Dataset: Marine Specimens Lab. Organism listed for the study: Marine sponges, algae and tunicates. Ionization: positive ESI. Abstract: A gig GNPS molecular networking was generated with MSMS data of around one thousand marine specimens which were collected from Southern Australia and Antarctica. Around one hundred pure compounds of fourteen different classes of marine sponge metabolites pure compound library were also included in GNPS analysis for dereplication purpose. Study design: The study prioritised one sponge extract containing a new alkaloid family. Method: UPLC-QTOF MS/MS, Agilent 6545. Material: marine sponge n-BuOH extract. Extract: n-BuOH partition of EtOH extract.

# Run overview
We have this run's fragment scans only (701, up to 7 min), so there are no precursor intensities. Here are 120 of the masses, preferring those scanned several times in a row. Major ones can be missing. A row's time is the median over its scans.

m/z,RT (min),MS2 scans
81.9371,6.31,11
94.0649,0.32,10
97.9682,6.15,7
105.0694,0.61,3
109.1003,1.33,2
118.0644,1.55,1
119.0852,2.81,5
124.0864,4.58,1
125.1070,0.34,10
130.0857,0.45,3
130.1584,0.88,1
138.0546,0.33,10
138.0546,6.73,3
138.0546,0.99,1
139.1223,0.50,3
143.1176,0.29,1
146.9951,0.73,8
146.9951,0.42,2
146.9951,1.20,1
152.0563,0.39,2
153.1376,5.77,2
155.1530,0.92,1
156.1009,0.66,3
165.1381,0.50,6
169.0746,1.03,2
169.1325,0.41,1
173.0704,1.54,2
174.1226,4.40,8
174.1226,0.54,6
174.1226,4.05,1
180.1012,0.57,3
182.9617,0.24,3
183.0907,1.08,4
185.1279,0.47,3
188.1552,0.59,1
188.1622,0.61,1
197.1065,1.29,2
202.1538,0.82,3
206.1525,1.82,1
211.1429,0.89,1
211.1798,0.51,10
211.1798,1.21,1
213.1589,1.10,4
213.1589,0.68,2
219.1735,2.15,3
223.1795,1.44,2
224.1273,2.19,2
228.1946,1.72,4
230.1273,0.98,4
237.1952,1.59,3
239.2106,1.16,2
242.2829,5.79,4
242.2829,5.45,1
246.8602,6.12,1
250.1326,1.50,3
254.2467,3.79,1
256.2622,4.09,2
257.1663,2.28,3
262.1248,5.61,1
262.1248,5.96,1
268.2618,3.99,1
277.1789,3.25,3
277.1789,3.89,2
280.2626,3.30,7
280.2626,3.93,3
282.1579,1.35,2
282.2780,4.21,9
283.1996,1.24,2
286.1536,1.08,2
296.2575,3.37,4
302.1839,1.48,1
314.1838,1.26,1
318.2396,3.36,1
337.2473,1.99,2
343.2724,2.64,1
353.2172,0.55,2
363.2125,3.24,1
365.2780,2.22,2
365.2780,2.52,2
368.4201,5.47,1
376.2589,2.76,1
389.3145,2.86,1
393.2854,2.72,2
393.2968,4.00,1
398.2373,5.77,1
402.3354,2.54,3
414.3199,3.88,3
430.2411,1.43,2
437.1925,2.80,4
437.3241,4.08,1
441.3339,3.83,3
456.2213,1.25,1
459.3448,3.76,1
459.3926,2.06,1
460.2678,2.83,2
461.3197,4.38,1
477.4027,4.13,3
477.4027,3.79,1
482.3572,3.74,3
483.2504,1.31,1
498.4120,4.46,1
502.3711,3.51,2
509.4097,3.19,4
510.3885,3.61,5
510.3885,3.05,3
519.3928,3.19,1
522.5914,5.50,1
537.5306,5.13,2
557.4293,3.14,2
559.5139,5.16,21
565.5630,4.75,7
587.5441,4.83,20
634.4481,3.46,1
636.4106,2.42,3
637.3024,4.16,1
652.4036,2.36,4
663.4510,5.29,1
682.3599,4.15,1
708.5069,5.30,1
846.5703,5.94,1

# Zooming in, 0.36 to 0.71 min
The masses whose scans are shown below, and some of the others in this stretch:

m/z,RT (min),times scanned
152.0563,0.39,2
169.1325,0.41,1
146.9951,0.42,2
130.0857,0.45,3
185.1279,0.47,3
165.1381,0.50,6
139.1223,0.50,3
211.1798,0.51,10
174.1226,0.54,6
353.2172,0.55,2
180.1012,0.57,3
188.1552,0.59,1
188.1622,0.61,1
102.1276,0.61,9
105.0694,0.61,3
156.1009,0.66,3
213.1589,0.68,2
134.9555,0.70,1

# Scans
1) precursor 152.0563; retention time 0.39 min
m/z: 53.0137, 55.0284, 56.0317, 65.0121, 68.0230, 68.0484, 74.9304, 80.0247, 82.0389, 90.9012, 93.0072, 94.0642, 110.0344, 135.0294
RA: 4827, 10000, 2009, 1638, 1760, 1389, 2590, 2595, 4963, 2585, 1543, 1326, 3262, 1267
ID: Level 3: C5H5N5O | [M+H]+ | guanine or isomer | Nc1nc(O)c2[nH]cnc2n1. (Organoheterocyclic compounds / Imidazopyrimidines).
Peaks:
- m/z 53.0137 C2HN2+ (loss of C3H5N3O)
- m/z 55.0284 C2H3N2+ (loss of C3H3N3O)
- m/z 65.0121 C3HN2+ (loss of C2H5N3O)
- m/z 80.0247 C3H2N3+ (loss of C2H4N2O)
- m/z 82.0389 C3H4N3+ (loss of C2H2N2O)
- m/z 93.0072 C4HN2O+ (loss of CH5N3)
- m/z 110.0344 C4H4N3O+ (loss of CH2N2)
- m/z 135.0294 C5H3N4O+ (loss of NH3)

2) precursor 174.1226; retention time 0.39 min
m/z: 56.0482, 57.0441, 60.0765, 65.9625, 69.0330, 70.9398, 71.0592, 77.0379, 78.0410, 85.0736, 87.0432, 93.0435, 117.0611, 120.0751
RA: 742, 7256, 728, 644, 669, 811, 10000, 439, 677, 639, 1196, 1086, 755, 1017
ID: Best ion formula, uncertain: C7H16N3O2+. Confidence 0.61.
Peaks:
- m/z 56.0482 C3H6N+
- m/z 57.0441 C2H5N2+
- m/z 69.0330 C4H5O+
- m/z 71.0592 C3H7N2+
- m/z 77.0379 C6H5+
- m/z 87.0432 C4H7O2+ (loss of C3H9N3)
- m/z 93.0435 C5H5N2+
- m/z 120.0751 C3H10N3O2+ (loss of C4H6)
Chance of each structure for C7H15N3O2 [M+H]+:
- 44% ethyl N-(N,N-dimethylcarbamimidoyl)-N-methylcarbamate, CCOC(=O)N(C)C(=N)N(C)C
- 56% other

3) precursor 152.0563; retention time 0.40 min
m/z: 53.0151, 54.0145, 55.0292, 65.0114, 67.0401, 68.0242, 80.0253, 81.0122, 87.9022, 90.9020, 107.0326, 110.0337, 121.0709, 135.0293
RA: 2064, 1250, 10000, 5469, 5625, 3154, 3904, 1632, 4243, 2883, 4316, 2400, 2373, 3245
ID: Ion formula C5H6N5O+; adduct and structure open.

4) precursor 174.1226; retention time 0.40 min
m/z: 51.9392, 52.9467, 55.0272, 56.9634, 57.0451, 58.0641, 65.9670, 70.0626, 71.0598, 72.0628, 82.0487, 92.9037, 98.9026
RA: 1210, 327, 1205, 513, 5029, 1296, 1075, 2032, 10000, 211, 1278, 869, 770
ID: Best ion formula, uncertain: C7H16N3O2+. Confidence 0.61.
Peaks:
- m/z 57.0451 C2H5N2+
- m/z 58.0641 C3H8N+
- m/z 71.0598 C3H7N2+
Chance of each structure for C7H15N3O2 [M+H]+:
- 7% CN=C(N)NCC1COCC1O (in silico)
- 3% methyl N-(N,N-dimethylcarbamimidoyl)-N-ethylcarbamate, CCN(C(=N)N(C)C)C(=O)OC
- 90% other

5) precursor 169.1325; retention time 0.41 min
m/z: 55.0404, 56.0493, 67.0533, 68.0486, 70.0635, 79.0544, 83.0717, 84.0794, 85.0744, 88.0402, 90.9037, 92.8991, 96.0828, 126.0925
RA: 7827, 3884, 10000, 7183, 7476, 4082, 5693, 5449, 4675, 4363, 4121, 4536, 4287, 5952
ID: Best ion formula, uncertain: C9H17N2O+.

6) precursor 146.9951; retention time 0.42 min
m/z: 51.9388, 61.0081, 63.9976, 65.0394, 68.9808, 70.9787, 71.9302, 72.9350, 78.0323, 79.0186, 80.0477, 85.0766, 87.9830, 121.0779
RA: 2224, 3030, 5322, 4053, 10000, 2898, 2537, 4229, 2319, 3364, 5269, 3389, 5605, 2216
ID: Likely inorganic or metal-containing ion. A better scan would help confirm this. Confidence 0.78.

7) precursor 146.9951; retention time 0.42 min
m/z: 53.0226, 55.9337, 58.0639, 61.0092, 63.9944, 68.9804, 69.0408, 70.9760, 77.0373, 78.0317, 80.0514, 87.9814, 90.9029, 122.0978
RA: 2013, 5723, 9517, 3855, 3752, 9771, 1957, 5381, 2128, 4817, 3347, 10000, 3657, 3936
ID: Best ion formula, uncertain: C4H4ClN2O2+. Some main peaks are unassigned, so the spectrum may be mixed.

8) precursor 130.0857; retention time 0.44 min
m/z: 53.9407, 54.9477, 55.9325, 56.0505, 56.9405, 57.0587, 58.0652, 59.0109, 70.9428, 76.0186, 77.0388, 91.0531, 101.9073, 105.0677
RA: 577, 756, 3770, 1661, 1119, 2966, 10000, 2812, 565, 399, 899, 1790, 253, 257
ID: Ion C6H12NO2+, likely [M+H]+ of C6H11NO2; structure open. A better scan would help confirm this. Confidence 0.79.
Peaks:
- m/z 56.0505 C3H6N+ (loss of C3H6O2)
- m/z 58.0652 C3H8N+ (loss of C3H4O2)
- m/z 77.0388 C6H5+ (loss of 2 H2O + NH3)

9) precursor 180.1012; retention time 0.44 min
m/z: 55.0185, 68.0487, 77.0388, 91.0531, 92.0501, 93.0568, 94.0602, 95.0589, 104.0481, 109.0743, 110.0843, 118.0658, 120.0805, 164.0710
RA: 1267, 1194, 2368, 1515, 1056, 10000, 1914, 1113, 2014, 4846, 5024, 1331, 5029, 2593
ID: Ion C10H14NO2+, likely [M+H]+ of C10H13NO2; structure open. Confidence 0.95.
Peaks:
- m/z 55.0185 C3H3O+
- m/z 68.0487 C4H6N+
- m/z 77.0388 C6H5+
- m/z 91.0531 C7H7+ (loss of C3H7NO2)
- m/z 92.0501 C6H6N+ (loss of C4H8O2)
- m/z 104.0481 C7H6N+ (loss of C3H8O2)
- m/z 118.0658 C8H8N+ (loss of C2H6O2)
- m/z 120.0805 C8H10N+ (loss of C2H4O2)
- m/z 164.0710 C9H10NO2+ (loss of CH4)

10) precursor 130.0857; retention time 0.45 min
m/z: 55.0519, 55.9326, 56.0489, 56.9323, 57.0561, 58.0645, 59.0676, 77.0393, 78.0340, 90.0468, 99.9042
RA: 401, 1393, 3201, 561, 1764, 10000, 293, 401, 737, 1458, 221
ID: Ion formula C6H12NO2+; adduct and structure open. Confidence 0.99.
Peaks:
- m/z 56.0489 C3H6N+ (loss of C3H6O2)
- m/z 58.0645 C3H8N+ (loss of C3H4O2)
- m/z 77.0393 C6H5+ (loss of 2 H2O + NH3)
- m/z 78.0340 C5H4N+

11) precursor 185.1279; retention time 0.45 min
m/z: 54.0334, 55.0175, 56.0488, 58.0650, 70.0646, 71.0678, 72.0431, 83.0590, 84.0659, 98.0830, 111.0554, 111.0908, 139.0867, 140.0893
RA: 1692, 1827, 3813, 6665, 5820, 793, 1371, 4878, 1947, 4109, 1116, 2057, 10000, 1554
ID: Ion C9H17N2O2+, likely [M+H]+ of C9H16N2O2; structure open. Confidence 0.93.
Peaks:
- m/z 54.0334 C3H4N+
- m/z 55.0175 C3H3O+
- m/z 56.0488 C3H6N+
- m/z 58.0650 C3H8N+
- m/z 70.0646 C4H8N+
- m/z 72.0431 C3H6NO+
- m/z 83.0590 C4H7N2+
- m/z 111.0554 C5H7N2O+ (loss of C4H10O)
- m/z 111.0908 C6H11N2+ (loss of C3H6O2)
- m/z 139.0867 C7H11N2O+ (loss of C2H6O)

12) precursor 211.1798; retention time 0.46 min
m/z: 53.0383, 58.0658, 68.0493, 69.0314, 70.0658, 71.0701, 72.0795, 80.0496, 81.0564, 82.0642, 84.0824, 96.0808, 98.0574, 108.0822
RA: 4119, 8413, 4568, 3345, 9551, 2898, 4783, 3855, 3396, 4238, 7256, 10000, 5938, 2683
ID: Ion C12H23N2O+, likely [M+H]+ of C12H22N2O; structure open. Confidence 0.79.
Peaks:
- m/z 53.0383 C4H5+
- m/z 58.0658 C3H8N+
- m/z 68.0493 C4H6N+
- m/z 70.0658 C4H8N+
- m/z 72.0795 C4H10N+
- m/z 80.0496 C5H6N+
- m/z 82.0642 C5H8N+
- m/z 96.0808 C6H10N+

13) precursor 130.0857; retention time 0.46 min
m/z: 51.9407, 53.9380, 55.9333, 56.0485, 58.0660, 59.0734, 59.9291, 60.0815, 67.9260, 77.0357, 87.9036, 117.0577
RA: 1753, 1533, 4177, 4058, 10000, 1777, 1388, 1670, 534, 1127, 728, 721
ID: Ion C6H12NO2+, likely [M+H]+ of C6H11NO2; structure open. Confidence 0.85.
Peaks:
- m/z 56.0485 C3H6N+ (loss of C3H6O2)
- m/z 58.0660 C3H8N+ (loss of C3H4O2)
- m/z 60.0815 C3H10N+ (loss of C3H2O2)

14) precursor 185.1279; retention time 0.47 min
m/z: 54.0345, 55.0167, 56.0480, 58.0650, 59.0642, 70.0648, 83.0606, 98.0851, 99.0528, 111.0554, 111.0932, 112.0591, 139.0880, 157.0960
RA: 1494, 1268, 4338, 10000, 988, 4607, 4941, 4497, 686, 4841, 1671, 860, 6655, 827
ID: Ion C9H17N2O2+, likely [M+H]+ of C9H16N2O2; structure open. Confidence 0.94.
Peaks:
- m/z 54.0345 C3H4N+
- m/z 55.0167 C3H3O+
- m/z 56.0480 C3H6N+
- m/z 58.0650 C3H8N+
- m/z 70.0648 C4H8N+
- m/z 83.0606 C4H7N2+
- m/z 111.0554 C5H7N2O+ (loss of C4H10O)
- m/z 157.0960 C7H13N2O2+ (loss of C2H4)

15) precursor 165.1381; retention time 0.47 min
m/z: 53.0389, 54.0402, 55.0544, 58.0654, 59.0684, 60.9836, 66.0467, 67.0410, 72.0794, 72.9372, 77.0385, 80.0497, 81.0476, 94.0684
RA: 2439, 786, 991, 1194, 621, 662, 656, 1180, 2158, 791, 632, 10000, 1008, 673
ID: Ion C10H17N2+, likely [M+H]+ of C10H16N2; structure open. Confidence 0.84.
Peaks:
- m/z 53.0389 C4H5+
- m/z 55.0544 C4H7+
- m/z 58.0654 C3H8N+
- m/z 72.0794 C4H10N+ (loss of C6H7N)
- m/z 77.0385 C6H5+ (loss of C4H12N2)
- m/z 80.0497 C5H6N+ (loss of C5H11N)

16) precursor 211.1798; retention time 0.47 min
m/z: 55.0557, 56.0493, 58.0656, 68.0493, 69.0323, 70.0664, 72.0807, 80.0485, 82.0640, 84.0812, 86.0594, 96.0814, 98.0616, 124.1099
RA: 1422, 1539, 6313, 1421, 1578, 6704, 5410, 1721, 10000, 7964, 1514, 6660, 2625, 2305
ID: Ion C12H23N2O+, likely [M+H]+ of C12H22N2O; structure open. Confidence 0.80.
Peaks:
- m/z 56.0493 C3H6N+
- m/z 58.0656 C3H8N+
- m/z 68.0493 C4H6N+
- m/z 69.0323 C4H5O+
- m/z 70.0664 C4H8N+
- m/z 72.0807 C4H10N+
- m/z 80.0485 C5H6N+
- m/z 82.0640 C5H8N+
- m/z 84.0812 C5H10N+
- m/z 86.0594 C4H8NO+
- m/z 96.0814 C6H10N+

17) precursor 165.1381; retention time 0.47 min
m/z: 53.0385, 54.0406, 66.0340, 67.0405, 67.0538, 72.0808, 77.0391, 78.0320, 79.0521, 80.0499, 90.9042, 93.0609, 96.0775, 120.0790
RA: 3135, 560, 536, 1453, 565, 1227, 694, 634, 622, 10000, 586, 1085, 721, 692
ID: Ion C10H17N2+, likely [M+H]+ of C10H16N2; structure open. Confidence 0.84.
Peaks:
- m/z 53.0385 C4H5+
- m/z 66.0340 C4H4N+ (loss of C6H13N)
- m/z 67.0538 C5H7+ (loss of C5H10N2)
- m/z 72.0808 C4H10N+ (loss of C6H7N)
- m/z 77.0391 C6H5+ (loss of C4H12N2)
- m/z 80.0499 C5H6N+ (loss of C5H11N)

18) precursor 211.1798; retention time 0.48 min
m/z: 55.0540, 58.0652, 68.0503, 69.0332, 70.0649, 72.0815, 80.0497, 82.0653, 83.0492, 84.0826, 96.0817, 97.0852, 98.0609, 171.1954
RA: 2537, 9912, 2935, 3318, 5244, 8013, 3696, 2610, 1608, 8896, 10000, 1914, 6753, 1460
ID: Ion C12H23N2O+, likely [M+H]+ of C12H22N2O; structure open. Confidence 0.81.
Peaks:
- m/z 55.0540 C4H7+
- m/z 58.0652 C3H8N+
- m/z 68.0503 C4H6N+
- m/z 69.0332 C4H5O+
- m/z 70.0649 C4H8N+
- m/z 72.0815 C4H10N+
- m/z 80.0497 C5H6N+
- m/z 82.0653 C5H8N+
- m/z 83.0492 C5H7O+
- m/z 96.0817 C6H10N+
- m/z 98.0609 C5H8NO+

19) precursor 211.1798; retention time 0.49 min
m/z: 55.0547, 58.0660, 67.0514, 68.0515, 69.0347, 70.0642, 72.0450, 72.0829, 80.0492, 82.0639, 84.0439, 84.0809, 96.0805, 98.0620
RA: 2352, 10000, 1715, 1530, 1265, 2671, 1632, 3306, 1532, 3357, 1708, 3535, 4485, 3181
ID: Ion C12H23N2O+, likely [M+H]+ of C12H22N2O; structure open. Confidence 0.80.
Peaks:
- m/z 55.0547 C4H7+
- m/z 58.0660 C3H8N+
- m/z 69.0347 C4H5O+
- m/z 70.0642 C4H8N+
- m/z 72.0450 C3H6NO+
- m/z 80.0492 C5H6N+
- m/z 82.0639 C5H8N+
- m/z 84.0439 C4H6NO+
- m/z 84.0809 C5H10N+
- m/z 96.0805 C6H10N+

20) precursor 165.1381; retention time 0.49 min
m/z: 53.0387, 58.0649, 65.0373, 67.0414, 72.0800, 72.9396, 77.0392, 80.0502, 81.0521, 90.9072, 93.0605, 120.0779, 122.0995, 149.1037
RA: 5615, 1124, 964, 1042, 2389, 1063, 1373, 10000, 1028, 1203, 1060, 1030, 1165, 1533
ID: Ion C10H17N2+, likely [M+H]+ of C10H16N2; structure open. Confidence 0.83.
Peaks:
- m/z 53.0387 C4H5+
- m/z 58.0649 C3H8N+
- m/z 65.0373 C5H5+
- m/z 72.0800 C4H10N+ (loss of C6H7N)
- m/z 77.0392 C6H5+ (loss of C4H12N2)
- m/z 80.0502 C5H6N+ (loss of C5H11N)

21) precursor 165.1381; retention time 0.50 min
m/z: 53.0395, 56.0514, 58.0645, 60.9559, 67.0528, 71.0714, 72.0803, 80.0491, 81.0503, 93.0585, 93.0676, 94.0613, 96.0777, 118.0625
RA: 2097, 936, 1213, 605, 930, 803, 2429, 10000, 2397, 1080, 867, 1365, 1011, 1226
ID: Ion C10H17N2+, likely [M+H]+ of C10H16N2; structure open. Confidence 0.83.
Peaks:
- m/z 53.0395 C4H5+
- m/z 58.0645 C3H8N+
- m/z 67.0528 C5H7+ (loss of C5H10N2)
- m/z 72.0803 C4H10N+ (loss of C6H7N)
- m/z 80.0491 C5H6N+ (loss of C5H11N)

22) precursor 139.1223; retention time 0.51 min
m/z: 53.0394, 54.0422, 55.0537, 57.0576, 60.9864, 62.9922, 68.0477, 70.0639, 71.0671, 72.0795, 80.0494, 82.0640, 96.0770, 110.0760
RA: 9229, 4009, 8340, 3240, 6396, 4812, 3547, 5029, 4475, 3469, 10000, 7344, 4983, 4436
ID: Ion formula C8H15N2+; adduct and structure open. Confidence 0.97.
Peaks:
- m/z 53.0394 C4H5+ (loss of C4H10N2)
- m/z 55.0537 C4H7+ (loss of C4H8N2)
- m/z 70.0639 C4H8N+ (loss of C4H7N)
- m/z 72.0795 C4H10N+ (loss of C4H5N)
- m/z 80.0494 C5H6N+ (loss of C3H9N)
- m/z 82.0640 C5H8N+ (loss of C3H7N)

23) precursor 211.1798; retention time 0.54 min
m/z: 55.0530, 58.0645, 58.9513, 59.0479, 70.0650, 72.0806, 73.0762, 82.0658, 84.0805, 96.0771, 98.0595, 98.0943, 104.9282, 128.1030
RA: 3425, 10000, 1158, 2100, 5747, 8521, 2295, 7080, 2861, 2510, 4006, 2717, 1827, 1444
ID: Ion C12H23N2O+, likely [M+H]+ of C12H22N2O; structure open. Confidence 0.79.
Peaks:
- m/z 55.0530 C4H7+
- m/z 58.0645 C3H8N+
- m/z 59.0479 C3H7O+
- m/z 70.0650 C4H8N+
- m/z 72.0806 C4H10N+
- m/z 73.0762 C3H9N2+
- m/z 82.0658 C5H8N+
- m/z 84.0805 C5H10N+
- m/z 98.0595 C5H8NO+

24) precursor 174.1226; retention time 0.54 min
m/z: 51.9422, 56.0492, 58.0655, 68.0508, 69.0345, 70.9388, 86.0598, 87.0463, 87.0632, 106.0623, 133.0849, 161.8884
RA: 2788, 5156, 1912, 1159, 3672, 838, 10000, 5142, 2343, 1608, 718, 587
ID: Ion C7H16N3O2+, likely [M+H]+ of C7H15N3O2; structure open. A better scan would help confirm this. Confidence 0.83.
Peaks:
- m/z 56.0492 C3H6N+
- m/z 58.0655 C3H8N+
- m/z 68.0508 C4H6N+
- m/z 69.0345 C4H5O+
- m/z 86.0598 C4H8NO+ (loss of C3H8N2O)

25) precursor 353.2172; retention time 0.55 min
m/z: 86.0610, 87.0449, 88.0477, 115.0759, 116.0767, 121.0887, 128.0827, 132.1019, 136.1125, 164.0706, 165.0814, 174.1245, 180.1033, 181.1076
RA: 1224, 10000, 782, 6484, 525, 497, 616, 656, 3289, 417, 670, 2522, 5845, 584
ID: By mass alone: 136.1125 C9H14N+, 87.0449 C4H7O2+, 86.0610 C4H8NO+. Candidate ion formulas, none certain: C17H29N4O4+, score 0.14.

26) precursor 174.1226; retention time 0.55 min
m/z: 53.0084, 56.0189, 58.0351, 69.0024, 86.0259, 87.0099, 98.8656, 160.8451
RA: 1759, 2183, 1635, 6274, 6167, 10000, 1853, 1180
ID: Best ion formula, uncertain: C7H16N3O2+. A better scan would help confirm this. Some main peaks are unassigned, so the spectrum may be mixed.

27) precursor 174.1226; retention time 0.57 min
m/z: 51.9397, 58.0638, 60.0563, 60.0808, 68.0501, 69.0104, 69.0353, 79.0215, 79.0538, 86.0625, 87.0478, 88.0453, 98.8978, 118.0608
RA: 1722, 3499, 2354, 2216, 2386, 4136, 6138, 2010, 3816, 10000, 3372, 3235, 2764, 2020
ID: Ion formula C7H16N3O2+; adduct and structure open. A better scan would help confirm this. Some main peaks are unassigned, so the spectrum may be mixed.

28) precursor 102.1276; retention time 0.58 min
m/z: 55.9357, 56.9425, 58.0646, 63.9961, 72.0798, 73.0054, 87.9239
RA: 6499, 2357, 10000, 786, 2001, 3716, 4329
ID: Ion C6H16N+, likely [M+H]+ of C6H15N; structure open. Some main peaks are unassigned, so the spectrum may be mixed.

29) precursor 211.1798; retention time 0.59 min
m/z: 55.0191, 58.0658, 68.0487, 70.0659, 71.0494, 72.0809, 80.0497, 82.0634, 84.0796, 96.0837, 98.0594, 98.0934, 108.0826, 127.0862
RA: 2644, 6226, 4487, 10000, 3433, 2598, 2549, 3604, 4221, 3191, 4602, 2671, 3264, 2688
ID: Ion C12H23N2O+, likely [M+H]+ of C12H22N2O; structure open. A better scan would help confirm this. Confidence 0.77.
Peaks:
- m/z 55.0191 C3H3O+
- m/z 58.0658 C3H8N+
- m/z 68.0487 C4H6N+
- m/z 70.0659 C4H8N+
- m/z 71.0494 C4H7O+
- m/z 72.0809 C4H10N+
- m/z 80.0497 C5H6N+
- m/z 84.0796 C5H10N+
- m/z 98.0594 C5H8NO+
- m/z 127.0862 C6H11N2O+ (loss of C6H12)

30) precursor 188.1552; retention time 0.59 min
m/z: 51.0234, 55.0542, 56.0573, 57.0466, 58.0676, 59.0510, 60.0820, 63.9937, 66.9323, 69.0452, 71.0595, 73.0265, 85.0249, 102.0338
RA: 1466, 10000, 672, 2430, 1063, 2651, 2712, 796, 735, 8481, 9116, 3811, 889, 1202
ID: No confident match or formula.

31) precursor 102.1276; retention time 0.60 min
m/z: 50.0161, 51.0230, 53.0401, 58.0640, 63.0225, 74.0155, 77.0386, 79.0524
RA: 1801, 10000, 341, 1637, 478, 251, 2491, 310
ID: Ion C6H16N+, likely [M+H]+ of C6H15N; structure open.

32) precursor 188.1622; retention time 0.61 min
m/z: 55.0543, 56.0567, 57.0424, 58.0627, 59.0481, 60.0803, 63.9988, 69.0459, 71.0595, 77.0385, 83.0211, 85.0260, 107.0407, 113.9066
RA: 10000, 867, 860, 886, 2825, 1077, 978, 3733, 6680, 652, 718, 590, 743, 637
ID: Ion C10H22NO2+, likely [M]+ of C10H22NO2; structure open. A better scan would help confirm this. Confidence 0.83.
Peaks:
- m/z 55.0543 C4H7+
- m/z 59.0481 C3H7O+
- m/z 60.0803 C3H10N+
- m/z 77.0385 C6H5+
Chance of each structure for C10H22NO2 [M]+:
- 17% CCOC(=O)CCCC[N+](C)(C)C (in silico)
- 83% other

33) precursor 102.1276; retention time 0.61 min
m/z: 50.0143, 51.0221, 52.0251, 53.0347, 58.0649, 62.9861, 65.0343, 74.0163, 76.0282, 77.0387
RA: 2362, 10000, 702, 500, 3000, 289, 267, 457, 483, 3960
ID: Ion C6H16N+, likely [M+H]+ of C6H15N; structure open.

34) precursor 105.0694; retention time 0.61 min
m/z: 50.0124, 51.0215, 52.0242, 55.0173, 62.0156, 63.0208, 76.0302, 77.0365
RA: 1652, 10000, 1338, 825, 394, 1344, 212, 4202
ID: Ion formula C8H9+; adduct and structure open. A better scan would help confirm this. Confidence 0.98.
Peaks:
- m/z 51.0215 C4H3+ (loss of C4H6)

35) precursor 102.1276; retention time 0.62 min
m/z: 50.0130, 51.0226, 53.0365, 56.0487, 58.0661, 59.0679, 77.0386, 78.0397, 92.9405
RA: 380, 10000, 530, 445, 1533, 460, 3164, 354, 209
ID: Ion formula C6H16N+; adduct and structure open. A better scan would help confirm this.

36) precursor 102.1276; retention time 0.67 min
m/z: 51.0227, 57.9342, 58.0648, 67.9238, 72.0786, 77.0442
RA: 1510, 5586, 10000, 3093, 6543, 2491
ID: Ion C6H16N+, likely [M+H]+ of C6H15N; structure open. Some main peaks are unassigned, so the spectrum may be mixed.

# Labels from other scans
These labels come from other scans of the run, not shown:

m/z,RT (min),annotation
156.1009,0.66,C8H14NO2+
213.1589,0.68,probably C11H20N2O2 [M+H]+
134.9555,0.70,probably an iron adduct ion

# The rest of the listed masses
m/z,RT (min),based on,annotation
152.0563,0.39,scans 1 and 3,"tentatively guanine or an isomer, C5H5N5O [M+H]+"
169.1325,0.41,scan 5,tentatively C9H17N2O+
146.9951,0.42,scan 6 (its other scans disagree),probably an inorganic or metal-containing ion
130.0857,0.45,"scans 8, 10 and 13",probably C6H11NO2 [M+H]+
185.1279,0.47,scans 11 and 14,probably C9H16N2O2 [M+H]+
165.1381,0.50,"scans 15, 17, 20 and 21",probably C10H16N2 [M+H]+
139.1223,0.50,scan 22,C8H15N2+
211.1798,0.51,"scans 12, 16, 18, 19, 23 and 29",probably C12H22N2O [M+H]+
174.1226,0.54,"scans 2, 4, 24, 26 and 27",probably C7H15N3O2 [M+H]+
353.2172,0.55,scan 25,unlabelled
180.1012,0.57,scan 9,probably C10H13NO2 [M+H]+
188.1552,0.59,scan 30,unlabelled
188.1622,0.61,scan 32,probably C10H22NO2 [M]+
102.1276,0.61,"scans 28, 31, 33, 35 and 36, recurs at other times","probably C6H15N [M+H]+ (the spectrum may be mixed) (perhaps background, or a peak's tail)"
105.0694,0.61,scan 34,probably C8H9+